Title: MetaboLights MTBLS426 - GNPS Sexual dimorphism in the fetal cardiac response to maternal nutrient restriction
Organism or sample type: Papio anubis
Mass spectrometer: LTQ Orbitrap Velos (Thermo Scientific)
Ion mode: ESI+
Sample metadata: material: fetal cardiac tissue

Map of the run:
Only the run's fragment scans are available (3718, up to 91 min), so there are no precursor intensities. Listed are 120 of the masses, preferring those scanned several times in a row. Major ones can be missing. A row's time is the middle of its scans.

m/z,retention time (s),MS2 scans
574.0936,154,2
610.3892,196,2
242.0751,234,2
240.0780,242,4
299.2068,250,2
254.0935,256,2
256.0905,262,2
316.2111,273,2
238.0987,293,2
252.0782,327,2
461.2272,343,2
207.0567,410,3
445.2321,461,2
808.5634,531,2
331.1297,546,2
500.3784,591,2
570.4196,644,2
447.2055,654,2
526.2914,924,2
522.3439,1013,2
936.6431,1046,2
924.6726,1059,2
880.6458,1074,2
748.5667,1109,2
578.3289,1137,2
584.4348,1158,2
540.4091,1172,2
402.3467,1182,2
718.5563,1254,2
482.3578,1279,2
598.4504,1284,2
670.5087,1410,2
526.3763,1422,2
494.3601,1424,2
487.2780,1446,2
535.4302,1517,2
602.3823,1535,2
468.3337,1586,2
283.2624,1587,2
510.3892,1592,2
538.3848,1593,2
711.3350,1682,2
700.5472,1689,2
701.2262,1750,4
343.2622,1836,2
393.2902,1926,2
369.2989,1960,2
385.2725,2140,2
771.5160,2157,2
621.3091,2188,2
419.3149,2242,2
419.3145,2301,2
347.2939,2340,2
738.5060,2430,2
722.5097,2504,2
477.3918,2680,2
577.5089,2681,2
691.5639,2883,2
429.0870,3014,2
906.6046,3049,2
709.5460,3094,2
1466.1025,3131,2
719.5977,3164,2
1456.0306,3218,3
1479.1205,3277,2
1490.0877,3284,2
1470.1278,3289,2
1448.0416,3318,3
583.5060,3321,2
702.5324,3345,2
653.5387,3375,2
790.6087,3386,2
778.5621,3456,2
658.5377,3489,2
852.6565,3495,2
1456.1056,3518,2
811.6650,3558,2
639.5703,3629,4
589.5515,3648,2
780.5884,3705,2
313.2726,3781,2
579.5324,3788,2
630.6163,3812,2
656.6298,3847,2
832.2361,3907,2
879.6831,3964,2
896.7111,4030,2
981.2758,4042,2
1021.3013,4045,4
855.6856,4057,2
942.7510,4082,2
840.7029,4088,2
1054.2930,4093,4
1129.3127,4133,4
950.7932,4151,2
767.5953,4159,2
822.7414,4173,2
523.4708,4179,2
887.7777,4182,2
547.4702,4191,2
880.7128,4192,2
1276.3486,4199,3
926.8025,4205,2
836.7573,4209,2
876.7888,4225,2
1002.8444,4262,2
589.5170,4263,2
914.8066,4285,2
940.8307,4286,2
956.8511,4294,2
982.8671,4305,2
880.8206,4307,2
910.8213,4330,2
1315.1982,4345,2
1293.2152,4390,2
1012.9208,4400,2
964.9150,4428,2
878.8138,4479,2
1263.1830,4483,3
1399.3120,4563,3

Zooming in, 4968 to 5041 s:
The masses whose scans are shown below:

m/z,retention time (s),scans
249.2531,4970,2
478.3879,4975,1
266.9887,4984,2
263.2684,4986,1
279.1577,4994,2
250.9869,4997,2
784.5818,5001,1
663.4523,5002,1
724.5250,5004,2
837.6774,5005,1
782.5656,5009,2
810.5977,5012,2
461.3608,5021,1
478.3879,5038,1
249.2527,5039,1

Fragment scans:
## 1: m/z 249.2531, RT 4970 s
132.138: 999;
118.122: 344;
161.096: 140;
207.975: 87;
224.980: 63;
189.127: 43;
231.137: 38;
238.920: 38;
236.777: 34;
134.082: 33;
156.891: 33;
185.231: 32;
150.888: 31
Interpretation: Small ions: 132.138 C7H18NO+, 118.122 C6H16NO+.

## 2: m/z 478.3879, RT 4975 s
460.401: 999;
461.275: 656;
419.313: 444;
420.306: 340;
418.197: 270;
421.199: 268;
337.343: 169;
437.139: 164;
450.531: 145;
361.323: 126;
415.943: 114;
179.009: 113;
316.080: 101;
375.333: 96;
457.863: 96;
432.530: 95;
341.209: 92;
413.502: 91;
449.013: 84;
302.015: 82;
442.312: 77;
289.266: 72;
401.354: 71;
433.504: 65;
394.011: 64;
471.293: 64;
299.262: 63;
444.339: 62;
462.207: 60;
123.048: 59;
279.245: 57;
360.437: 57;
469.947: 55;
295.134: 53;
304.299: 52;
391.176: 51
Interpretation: Ion formula probably C29H52NO4+. Much of the strong signal is not assigned to this ion.

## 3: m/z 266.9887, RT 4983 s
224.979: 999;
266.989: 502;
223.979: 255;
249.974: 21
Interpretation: Reads as inorganic or metal-containing ion. Confidence 0.80.

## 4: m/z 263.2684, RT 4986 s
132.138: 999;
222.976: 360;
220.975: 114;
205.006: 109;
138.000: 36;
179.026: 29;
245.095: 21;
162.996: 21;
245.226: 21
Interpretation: Ion formula probably C14H35N2O2+. Confidence 0.81.
Assigned peaks: m/z 132.138 C7H18NO+

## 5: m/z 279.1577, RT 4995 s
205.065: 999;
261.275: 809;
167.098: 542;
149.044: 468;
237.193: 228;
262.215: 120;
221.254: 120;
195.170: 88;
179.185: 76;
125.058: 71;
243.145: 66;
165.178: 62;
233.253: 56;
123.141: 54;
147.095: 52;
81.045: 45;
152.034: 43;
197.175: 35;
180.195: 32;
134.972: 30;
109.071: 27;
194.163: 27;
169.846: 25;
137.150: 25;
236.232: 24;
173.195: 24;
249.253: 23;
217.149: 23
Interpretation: Ion formula probably C16H23O4+. A better scan would help confirm this. Much of the strong signal is not assigned to this ion.

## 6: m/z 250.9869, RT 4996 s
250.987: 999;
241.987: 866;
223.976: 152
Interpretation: Reads as inorganic or metal-containing ion. Confidence 0.80.

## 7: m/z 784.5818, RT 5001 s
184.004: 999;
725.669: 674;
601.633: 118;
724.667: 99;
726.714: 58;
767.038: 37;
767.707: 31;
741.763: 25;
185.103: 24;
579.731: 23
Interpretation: Ion formula probably C44H83NO8P+.

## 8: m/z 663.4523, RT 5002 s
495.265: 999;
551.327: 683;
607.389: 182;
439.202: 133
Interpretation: [M+H]+ of C42H63O4P, probably Tris(2,4-di-tert-butylphenyl)phosphate, CC(C)(C)c1ccc(OP(=O)(Oc2ccc(C(C)(C)C)cc2C(C)(C)C)Oc2ccc(C(C)(C)C)cc2C(C)(C)C)c(C(C)(C)C)c1. Confidence 0.80.
Structure candidates for C42H63O4P [M+H]+, most likely first: Tris(2,4-di-tert-butylphenyl)phosphate, CC(C)(C)c1ccc(OP(=O)(Oc2ccc(C(C)(C)C)cc2C(C)(C)C)Oc2ccc(C(C)(C)C)cc2C(C)(C)C)c(C(C)(C)C)c1: 0.80; tris(3,5-ditert-butylphenyl) phosphate, CC(C)(C)c1cc(OP(=O)(Oc2cc(C(C)(C)C)cc(C(C)(C)C)c2)Oc2cc(C(C)(C)C)cc(C(C)(C)C)c2)cc(C(C)(C)C)c1: 0.04; other: 0.16
Assigned peaks: m/z 607.389 C38H56O4P+; m/z 551.327 C34H48O4P+; m/z 495.265 C30H40O4P+; m/z 439.202 C26H32O4P+

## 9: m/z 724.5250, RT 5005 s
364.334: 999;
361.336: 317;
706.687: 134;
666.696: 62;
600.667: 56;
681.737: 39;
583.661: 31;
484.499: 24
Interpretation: Probably PE 36:3, C41H76NO8P, as [M+H-H2O]+. Confidence 0.71.

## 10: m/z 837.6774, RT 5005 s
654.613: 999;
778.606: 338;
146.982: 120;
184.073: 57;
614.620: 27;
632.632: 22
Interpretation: Probably SM 42:1;O2, C47H95N2O6P, as [M+Na]+. Confidence 0.83.
Assigned peaks: m/z 778.606 C44H86NNaO6P+; m/z 654.613 C42H81NNaO2+; m/z 146.982 C2H5NaO4P+

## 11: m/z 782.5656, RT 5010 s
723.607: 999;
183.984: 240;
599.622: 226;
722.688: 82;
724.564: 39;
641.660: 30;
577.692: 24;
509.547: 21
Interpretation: Ion formula C42H82NNaO8P+; adduct and structure open. A better scan would help confirm this. Much of the strong signal is not assigned to this ion.

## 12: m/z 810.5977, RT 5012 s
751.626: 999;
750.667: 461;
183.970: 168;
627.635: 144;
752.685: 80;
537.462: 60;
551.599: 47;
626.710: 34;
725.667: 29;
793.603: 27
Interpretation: Ion formula probably C46H85NO8P+. A better scan would help confirm this.

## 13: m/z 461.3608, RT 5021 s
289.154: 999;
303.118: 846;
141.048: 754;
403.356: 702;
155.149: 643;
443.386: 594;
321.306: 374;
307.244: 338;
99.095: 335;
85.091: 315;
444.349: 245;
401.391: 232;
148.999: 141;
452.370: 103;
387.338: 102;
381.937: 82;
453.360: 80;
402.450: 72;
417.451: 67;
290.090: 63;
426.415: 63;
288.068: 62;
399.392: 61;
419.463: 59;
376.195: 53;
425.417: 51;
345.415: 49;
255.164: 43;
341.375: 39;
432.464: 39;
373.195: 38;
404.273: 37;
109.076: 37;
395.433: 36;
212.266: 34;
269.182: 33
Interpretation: Ion formula probably C29H49O4+. Another ion of the same compound would help confirm this. Much of the strong signal is not assigned to this ion.

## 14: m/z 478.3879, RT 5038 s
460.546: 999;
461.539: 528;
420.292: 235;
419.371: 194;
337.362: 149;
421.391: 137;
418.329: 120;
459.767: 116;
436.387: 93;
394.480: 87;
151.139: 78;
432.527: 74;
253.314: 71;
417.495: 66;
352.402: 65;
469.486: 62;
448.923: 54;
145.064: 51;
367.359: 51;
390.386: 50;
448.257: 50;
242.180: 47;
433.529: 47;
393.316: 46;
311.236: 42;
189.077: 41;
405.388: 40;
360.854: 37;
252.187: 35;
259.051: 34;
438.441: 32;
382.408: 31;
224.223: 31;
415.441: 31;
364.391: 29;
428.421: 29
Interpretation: Ion formula probably C29H52NO4+. Much of the strong signal is not assigned to this ion.

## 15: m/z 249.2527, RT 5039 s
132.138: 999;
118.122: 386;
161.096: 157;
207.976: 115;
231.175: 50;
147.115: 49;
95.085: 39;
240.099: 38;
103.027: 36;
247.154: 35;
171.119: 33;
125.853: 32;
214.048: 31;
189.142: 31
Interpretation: Small ions: 132.138 C7H18NO+, 118.122 C6H16NO+.

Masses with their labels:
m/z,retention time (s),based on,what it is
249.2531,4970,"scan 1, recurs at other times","no label (perhaps background, or a peak's tail)"
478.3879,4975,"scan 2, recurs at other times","tentatively C29H52NO4+ (the spectrum may be mixed) (perhaps background, or a peak's tail)"
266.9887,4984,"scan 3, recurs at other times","probably an inorganic or metal-containing ion (perhaps background, or a peak's tail)"
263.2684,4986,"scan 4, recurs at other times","tentatively C14H35N2O2+ (perhaps background, or a peak's tail)"
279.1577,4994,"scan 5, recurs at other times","tentatively C16H23O4+ (the spectrum may be mixed) (perhaps background, or a peak's tail)"
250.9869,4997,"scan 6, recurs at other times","probably an inorganic or metal-containing ion (perhaps background, or a peak's tail)"
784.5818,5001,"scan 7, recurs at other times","tentatively C44H83NO8P+ (perhaps background, or a peak's tail)"
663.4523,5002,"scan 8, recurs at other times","likely Tris(2,4-di-tert-butylphenyl)phosphate, C42H63O4P [M+H]+, usually a lab contaminant (perhaps background, or a peak's tail)"
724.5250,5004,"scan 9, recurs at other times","likely PE 36:3, C41H76NO8P [M+H-H2O]+ (perhaps background, or a peak's tail)"
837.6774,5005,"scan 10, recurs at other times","likely SM 42:1;O2, C47H95N2O6P [M+Na]+ (perhaps background, or a peak's tail)"
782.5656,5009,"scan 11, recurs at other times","probably C42H82NNaO8P+ (the spectrum may be mixed) (perhaps background, or a peak's tail)"
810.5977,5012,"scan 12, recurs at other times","tentatively C46H85NO8P+ (perhaps background, or a peak's tail)"
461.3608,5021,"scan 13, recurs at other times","tentatively C29H49O4+ (the spectrum may be mixed) (perhaps background, or a peak's tail)"
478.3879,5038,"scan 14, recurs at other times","tentatively C29H52NO4+ (the spectrum may be mixed) (perhaps background, or a peak's tail)"
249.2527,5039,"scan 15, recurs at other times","no label (perhaps background, or a peak's tail)"